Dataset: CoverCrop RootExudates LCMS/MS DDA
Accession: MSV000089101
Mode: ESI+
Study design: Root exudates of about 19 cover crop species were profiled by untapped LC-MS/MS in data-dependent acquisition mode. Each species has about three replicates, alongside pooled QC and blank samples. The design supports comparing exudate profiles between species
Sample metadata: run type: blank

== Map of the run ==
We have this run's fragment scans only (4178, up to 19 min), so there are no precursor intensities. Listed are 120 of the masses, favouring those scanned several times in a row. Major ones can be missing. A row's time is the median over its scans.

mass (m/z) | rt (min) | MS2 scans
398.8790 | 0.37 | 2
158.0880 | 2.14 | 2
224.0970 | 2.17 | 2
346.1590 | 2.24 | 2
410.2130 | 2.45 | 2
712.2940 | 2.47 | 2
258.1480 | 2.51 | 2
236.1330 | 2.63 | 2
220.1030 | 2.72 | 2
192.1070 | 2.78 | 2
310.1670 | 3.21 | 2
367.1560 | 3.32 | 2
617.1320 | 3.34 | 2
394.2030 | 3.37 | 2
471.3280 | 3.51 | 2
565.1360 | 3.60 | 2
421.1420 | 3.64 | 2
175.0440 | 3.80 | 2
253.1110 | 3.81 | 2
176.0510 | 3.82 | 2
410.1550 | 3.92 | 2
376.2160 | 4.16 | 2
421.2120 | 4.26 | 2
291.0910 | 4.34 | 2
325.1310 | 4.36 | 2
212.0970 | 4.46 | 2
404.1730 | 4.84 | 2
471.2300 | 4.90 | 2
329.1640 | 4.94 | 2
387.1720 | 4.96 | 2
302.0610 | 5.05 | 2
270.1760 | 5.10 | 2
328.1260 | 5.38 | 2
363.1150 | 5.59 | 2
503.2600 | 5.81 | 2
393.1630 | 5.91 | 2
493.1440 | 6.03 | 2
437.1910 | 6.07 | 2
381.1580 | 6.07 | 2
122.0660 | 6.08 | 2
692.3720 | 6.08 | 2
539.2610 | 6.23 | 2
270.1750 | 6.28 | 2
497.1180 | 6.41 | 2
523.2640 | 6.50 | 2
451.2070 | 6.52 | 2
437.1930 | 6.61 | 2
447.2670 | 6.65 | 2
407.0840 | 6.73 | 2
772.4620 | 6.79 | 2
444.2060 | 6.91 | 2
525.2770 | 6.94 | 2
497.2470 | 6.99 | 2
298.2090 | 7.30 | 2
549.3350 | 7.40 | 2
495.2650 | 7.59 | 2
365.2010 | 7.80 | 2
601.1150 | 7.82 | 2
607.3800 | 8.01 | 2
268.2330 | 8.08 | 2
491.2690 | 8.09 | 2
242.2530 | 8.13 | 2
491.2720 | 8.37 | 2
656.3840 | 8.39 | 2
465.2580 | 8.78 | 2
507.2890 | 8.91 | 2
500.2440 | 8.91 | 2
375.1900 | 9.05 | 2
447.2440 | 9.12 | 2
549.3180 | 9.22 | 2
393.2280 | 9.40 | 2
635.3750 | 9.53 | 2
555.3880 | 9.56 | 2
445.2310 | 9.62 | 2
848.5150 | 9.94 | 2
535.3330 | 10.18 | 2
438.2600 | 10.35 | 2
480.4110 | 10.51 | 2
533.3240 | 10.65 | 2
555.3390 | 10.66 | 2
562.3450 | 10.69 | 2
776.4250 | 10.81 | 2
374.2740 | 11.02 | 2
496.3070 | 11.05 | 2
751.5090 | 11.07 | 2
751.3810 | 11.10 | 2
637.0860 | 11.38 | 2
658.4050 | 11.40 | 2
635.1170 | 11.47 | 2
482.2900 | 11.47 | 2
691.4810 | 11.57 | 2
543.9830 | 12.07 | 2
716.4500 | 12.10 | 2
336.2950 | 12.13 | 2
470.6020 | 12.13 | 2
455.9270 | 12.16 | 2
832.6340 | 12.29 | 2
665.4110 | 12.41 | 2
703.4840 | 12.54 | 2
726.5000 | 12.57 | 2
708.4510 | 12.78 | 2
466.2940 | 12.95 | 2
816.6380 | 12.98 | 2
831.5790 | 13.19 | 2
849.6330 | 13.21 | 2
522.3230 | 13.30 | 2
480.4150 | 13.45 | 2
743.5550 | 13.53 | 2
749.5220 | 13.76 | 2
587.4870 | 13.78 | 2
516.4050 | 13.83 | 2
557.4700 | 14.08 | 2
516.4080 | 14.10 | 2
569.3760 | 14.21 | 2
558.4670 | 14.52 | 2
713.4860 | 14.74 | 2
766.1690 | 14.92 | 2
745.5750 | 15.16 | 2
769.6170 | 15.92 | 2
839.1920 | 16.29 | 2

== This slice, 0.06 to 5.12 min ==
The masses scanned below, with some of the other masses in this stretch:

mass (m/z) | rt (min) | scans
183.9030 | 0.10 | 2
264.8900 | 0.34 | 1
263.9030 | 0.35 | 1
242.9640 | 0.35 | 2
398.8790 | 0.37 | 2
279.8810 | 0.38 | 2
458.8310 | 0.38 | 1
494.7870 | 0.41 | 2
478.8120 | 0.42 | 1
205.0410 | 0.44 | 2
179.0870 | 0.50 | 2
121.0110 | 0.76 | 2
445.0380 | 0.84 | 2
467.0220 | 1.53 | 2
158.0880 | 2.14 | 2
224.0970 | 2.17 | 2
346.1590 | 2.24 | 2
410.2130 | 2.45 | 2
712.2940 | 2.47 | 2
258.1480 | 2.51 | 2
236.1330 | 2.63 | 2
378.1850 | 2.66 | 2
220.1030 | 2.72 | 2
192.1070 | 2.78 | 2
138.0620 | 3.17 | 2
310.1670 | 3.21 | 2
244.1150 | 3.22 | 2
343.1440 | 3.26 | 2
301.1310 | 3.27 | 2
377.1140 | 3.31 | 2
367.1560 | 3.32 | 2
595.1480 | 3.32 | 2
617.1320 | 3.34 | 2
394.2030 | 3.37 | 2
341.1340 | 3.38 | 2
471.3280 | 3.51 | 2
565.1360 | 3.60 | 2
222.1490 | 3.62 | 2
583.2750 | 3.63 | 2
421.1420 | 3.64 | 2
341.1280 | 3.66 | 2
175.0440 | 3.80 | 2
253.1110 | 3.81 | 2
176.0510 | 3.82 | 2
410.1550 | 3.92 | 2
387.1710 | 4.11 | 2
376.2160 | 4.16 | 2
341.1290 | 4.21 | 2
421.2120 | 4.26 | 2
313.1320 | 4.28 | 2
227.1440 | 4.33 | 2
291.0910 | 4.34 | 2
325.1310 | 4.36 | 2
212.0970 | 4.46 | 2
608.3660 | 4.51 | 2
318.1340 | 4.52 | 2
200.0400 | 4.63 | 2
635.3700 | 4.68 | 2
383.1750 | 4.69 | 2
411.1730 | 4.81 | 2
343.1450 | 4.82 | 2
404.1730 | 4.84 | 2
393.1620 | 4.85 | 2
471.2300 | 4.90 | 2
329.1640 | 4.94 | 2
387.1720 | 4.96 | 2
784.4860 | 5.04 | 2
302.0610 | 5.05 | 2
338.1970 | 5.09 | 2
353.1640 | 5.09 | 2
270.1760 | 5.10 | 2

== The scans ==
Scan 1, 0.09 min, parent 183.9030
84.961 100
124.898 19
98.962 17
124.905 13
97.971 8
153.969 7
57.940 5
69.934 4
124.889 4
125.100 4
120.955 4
Reads as inorganic or metal-containing ion. This scan alone may not settle the call. (p = 0.78)

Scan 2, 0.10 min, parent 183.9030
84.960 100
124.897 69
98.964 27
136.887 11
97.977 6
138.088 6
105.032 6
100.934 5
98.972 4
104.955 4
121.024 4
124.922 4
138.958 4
Reads as inorganic or metal-containing ion. (p = 0.80)

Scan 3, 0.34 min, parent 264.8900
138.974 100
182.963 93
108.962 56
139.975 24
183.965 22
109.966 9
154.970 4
Reads as inorganic or metal-containing ion. (p = 0.65)

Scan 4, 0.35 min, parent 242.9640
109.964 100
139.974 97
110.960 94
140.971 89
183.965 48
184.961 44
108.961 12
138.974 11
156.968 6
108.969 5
Reads as inorganic or metal-containing ion. (p = 0.80)

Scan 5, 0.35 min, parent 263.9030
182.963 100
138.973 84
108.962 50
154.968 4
Reads as inorganic or metal-containing ion. (p = 0.80)

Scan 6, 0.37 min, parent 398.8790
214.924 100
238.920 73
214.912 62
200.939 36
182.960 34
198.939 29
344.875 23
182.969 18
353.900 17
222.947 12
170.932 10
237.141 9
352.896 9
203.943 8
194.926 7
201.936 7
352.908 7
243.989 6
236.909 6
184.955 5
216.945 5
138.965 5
Reads as inorganic or metal-containing ion. (p = 0.65)

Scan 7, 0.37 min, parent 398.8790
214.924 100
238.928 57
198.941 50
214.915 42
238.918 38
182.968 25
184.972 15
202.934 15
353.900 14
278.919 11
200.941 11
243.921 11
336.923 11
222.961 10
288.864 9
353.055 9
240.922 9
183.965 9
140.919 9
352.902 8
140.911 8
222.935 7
Reads as inorganic or metal-containing ion. (p = 0.65)

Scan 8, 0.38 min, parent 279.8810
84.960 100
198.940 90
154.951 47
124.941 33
Reads as inorganic or metal-containing ion. (p = 0.80)

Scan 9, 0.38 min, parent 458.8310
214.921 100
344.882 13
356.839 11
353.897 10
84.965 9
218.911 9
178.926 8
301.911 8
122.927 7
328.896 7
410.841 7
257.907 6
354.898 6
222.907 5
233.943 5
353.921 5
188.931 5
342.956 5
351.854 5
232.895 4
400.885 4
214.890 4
Reads as inorganic or metal-containing ion. (p = 0.65)

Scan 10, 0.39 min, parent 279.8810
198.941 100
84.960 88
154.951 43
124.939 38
Reads as inorganic or metal-containing ion. (p = 0.80)

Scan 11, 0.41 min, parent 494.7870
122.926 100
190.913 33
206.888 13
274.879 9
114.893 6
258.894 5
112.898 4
Reads as inorganic or metal-containing ion. (p = 0.80)

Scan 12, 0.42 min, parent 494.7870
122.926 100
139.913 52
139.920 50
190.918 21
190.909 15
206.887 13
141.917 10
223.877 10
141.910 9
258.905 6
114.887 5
Reads as inorganic or metal-containing ion. (p = 0.65)

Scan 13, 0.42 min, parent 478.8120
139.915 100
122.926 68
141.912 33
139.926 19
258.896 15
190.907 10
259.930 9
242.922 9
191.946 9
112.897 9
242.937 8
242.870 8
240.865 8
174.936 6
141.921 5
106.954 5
Reads as inorganic or metal-containing ion. (p = 0.65)

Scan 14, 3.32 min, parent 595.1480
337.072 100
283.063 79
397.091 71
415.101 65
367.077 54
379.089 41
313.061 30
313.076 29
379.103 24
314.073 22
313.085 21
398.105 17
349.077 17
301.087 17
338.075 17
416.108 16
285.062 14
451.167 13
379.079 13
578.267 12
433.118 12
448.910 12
Ion formula probably C30H27O13+. (p = 0.57).
Structure candidates for C30H26O13 [M+H]+, most likely first: O=C(C=Cc1ccc(O)c(O)c1)OC1C(c2c(O)cc(O)c3c(=O)cc(-c4ccc(O)cc4)oc23)OC(CO)C(O)C1O, p=15%; O=C(C=Cc1ccc(O)c(O)c1)OC1C(c2c(O)cc3oc(-c4ccc(O)cc4)cc(=O)c3c2O)OC(CO)C(O)C1O (in silico), p=3%; something else, p=82%
Annotated peaks: 415.101 C21H19O9+; 397.091 C21H17O8+; 379.103 C18H19O9+; 379.089 C14H19O12+; 379.079 C21H15O7+; 349.077 C13H17O11+; 337.072 C19H13O6+; 313.085 C21H13O3+; 313.076 C10H17O11+; 301.087 C20H13O3+; 285.062 C12H13O8+

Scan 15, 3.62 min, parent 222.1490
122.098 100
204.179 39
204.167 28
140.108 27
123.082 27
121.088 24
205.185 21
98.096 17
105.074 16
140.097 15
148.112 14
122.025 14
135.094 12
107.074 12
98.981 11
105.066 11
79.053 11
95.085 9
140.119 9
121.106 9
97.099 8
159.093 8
Ion formula probably C13H20NO2+. (p = 0.59).
Annotated peaks: 148.112 C10H14N+; 140.108 C8H14NO+; 123.082 C8H11O+; 122.098 C8H12N+; 122.025 C6H4NO2+; 98.096 C6H12N+; 95.085 C7H11+; 79.053 C6H7+

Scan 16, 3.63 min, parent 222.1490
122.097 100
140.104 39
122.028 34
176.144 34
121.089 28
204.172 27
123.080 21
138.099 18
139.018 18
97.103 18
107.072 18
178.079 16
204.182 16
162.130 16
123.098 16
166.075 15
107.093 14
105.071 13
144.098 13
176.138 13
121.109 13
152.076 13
Ion formula probably C13H20NO2+. Much of the strong signal is not assigned to this ion.

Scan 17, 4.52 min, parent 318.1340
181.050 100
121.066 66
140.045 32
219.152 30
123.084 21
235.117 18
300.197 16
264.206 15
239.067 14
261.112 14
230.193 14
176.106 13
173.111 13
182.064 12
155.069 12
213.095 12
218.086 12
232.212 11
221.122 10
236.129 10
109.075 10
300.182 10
Ion formula probably C17H20NO5+. (p = 0.54).
Annotated peaks: 261.112 C15H17O4+; 236.129 C13H18NO3+; 181.050 C9H9O4+; 176.106 C11H14NO+; 155.069 C8H11O3+; 121.066 C8H9O+

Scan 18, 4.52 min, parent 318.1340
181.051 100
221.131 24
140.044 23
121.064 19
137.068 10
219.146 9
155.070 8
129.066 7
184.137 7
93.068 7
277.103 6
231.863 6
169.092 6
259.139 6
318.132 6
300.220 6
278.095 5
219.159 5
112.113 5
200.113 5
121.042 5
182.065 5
Composition C17H20NO5+; not identified further. (p = 0.90).
Annotated peaks: 318.132 C17H20NO5+ precursor; 181.051 C9H9O4+; 155.070 C8H11O3+; 121.064 C8H9O+; 112.113 C7H14N+; 93.068 C7H9+

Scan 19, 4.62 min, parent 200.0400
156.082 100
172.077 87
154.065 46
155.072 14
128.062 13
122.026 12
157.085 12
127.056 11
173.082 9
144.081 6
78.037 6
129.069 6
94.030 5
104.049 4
Likely calcium adduct ion: CaC5H12N4S+. (p = 0.50)

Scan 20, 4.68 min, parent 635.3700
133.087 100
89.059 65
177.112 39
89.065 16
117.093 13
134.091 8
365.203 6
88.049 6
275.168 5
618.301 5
Ion formula probably C35H51N6O3S+. The call may need more than this one scan. (p = 0.63).
Structure candidates for C35H50N6O3S [M+H]+, most likely first: CC(C)c1nc(CN(C)C(=O)NC(CCN2CCOCC2)C(=O)NC(CCC(N)Cc2ccccc2)Cc2ccccc2)cs1, p=40%; something else, p=60%
Annotated peaks: 275.168 C14H27O3S+

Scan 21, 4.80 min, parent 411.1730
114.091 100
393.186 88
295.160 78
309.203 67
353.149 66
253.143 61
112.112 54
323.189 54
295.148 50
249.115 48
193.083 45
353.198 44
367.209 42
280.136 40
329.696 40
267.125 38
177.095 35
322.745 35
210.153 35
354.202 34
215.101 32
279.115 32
Likely formula C17H31ClN2O5S ([M+H]+, ion C17H32ClN2O5S+). This scan alone may not settle the call. (p = 0.84).
Structure candidates for C17H31ClN2O5S [M+H]+, most likely first: Pirlimycin, CCC1CCNC(C(=O)NC(C(C)Cl)C2OC(SC)C(O)C(O)C2O)C1, p=40%; CCC1CC(C(=O)NC(C(C)Cl)C2OC(SC)C(O)C(O)C2O)N(C)C1, p=4%; something else, p=56%
Annotated peaks: 295.160 C13H28ClN2OS+; 280.136 C15H22NO2S+; 253.143 C14H21O4+; 215.101 C9H15N2O4+; 193.083 C6H13N2O5+; 177.095 C8H17O2S+; 114.091 C6H12NO+; 112.112 C7H14N+

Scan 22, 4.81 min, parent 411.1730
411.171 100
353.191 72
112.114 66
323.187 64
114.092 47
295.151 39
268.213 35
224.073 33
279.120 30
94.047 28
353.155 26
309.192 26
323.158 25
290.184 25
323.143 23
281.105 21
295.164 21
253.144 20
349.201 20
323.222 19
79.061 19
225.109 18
Likely formula C17H31ClN2O5S ([M+H]+, ion C17H32ClN2O5S+). (p = 0.90).
Structure candidates for C17H31ClN2O5S [M+H]+, most likely first: Pirlimycin, CCC1CCNC(C(=O)NC(C(C)Cl)C2OC(SC)C(O)C(O)C2O)C1, p=50%; CCC1CC(C(=O)NC(C(C)Cl)C2OC(SC)C(O)C(O)C2O)N(C)C1, p=5%; something else, p=45%
Annotated peaks: 411.171 C17H32ClN2O5S+ precursor; 353.155 C16H30ClO4S+; 323.187 C15H31O5S+; 323.158 C14H28ClN2O2S+; 323.143 C15H28ClO3S+; 309.192 C14H30ClN2O3+; 295.164 C15H23N2O4+; 295.151 C14H28ClO2S+; 281.105 C14H18ClN2O2+; 279.120 C13H24ClO2S+; 253.144 C14H21O4+; 225.109 C10H22ClOS+; 114.092 C6H12NO+; 112.114 C7H14N+

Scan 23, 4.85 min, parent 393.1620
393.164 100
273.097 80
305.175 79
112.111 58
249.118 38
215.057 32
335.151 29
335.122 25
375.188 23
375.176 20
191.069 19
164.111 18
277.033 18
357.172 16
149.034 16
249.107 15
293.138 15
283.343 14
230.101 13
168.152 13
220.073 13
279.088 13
Ion formula probably C17H30ClN2O4S+. This ion alone may not settle the call. (p = 0.85).
Annotated peaks: 393.164 C17H30ClN2O4S+ precursor; 279.088 C14H16ClN2O2+; 249.107 C12H22ClOS+; 230.101 C14H16NS+; 220.073 C9H15ClNO3+; 215.057 C9H12ClN2O2+; 191.069 C11H11O3+; 164.111 C7H18NOS+; 149.034 C7H5N2O2+; 112.111 C7H14N+

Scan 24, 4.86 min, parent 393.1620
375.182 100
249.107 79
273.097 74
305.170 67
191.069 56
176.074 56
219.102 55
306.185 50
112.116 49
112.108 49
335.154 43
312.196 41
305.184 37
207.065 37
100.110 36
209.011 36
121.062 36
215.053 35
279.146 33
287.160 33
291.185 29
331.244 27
Ion formula probably C17H30ClN2O4S+. This ion alone may not settle the call. (p = 0.83).
Annotated peaks: 335.154 C15H28ClN2O2S+; 291.185 C14H28ClN2O2+; 279.146 C12H24ClN2O3+; 249.107 C12H22ClOS+; 215.053 C13H11OS+; 209.011 C9H6ClN2O2+; 207.065 C11H11O4+; 191.069 C11H11O3+; 176.074 C7H14NO2S+; 121.062 C3H9N2O3+

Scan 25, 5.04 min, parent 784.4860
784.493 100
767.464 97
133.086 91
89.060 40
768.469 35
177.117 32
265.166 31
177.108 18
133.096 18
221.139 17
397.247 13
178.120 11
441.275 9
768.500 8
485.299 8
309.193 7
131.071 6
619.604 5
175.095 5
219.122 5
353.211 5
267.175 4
Likely formula C34H70O18 ([M+NH4]+, ion C34H74NO18+). (p = 0.78). Likely class: Organooxygen compounds.
Annotated peaks: 784.493 C34H74NO18+ precursor; 767.464 C34H71O18+; 353.211 C23H29O3+; 267.175 C19H23O+; 265.166 C12H25O6+; 221.139 C10H21O5+; 219.122 C10H19O5+; 133.086 C6H13O3+; 131.071 C6H11O3+; 89.060 C4H9O2+

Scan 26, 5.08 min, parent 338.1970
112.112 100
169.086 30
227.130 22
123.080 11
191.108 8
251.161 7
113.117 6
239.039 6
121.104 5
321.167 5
Ion formula probably C18H28NO5+. The call may need more than this one scan. (p = 0.64).
Annotated peaks: 321.167 C18H25O5+; 191.108 C12H15O2+; 169.086 C9H13O3+; 123.080 C8H11O+; 112.112 C7H14N+

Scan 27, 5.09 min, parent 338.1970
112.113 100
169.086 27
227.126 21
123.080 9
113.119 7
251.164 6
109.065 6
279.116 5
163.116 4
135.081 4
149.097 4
Ion formula probably C18H28NO5+. The call may need more than this one scan. (p = 0.61).
Annotated peaks: 251.164 C15H23O3+; 227.126 C12H19O4+; 169.086 C9H13O3+; 149.097 C10H13O+; 135.081 C9H11O+; 123.080 C8H11O+; 112.113 C7H14N+; 109.065 C7H9O+

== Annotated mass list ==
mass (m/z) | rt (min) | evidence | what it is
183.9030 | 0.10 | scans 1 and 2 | probably an inorganic or metal-containing ion
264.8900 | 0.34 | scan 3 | probably an inorganic or metal-containing ion
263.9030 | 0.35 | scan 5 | probably an inorganic or metal-containing ion
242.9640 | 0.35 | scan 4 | probably an inorganic or metal-containing ion
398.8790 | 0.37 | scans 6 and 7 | probably an inorganic or metal-containing ion
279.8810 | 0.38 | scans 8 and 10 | probably an inorganic or metal-containing ion
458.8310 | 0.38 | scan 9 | probably an inorganic or metal-containing ion
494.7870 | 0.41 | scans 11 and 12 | probably an inorganic or metal-containing ion
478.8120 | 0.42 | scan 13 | probably an inorganic or metal-containing ion
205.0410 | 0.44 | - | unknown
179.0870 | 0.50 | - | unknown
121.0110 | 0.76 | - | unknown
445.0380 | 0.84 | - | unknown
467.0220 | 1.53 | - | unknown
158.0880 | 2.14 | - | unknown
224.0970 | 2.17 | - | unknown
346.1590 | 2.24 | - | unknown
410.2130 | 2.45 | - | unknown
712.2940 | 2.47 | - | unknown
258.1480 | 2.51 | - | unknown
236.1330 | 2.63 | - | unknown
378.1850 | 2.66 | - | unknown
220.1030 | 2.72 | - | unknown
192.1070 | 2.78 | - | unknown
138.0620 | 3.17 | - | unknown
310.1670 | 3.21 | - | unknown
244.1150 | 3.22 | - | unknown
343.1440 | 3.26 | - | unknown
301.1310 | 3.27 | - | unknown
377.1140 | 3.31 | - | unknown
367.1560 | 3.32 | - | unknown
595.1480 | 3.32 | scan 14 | tentatively C30H27O13+
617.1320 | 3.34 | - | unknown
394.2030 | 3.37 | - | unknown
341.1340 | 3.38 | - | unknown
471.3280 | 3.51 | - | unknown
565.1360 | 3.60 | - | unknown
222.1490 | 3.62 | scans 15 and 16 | tentatively C13H20NO2+
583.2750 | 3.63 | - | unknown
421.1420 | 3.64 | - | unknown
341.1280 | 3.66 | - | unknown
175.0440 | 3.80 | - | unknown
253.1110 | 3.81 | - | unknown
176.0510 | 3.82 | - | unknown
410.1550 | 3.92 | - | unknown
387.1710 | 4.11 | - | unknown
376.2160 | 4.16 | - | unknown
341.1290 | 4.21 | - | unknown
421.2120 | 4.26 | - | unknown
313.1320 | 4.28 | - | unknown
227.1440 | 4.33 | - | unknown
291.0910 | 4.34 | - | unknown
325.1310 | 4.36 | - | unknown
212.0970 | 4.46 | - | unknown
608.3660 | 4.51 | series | probably an ethoxylated polymer, in a series 44.026 Da apart in neutral mass
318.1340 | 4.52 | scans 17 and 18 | tentatively C17H20NO5+
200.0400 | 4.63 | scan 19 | probably a calcium adduct ion
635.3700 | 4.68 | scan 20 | tentatively C35H51N6O3S+
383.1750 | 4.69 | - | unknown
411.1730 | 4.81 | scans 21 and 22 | probably C17H31ClN2O5S [M+H]+
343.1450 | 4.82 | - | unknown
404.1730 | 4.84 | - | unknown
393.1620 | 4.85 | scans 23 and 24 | tentatively C17H30ClN2O4S+
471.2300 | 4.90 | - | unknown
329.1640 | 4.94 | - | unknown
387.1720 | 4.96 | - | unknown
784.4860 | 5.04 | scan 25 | probably C34H70O18 [M+NH4]+, in a PEG-type series, so probably a contaminant
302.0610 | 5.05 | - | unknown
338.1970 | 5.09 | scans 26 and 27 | tentatively C18H28NO5+
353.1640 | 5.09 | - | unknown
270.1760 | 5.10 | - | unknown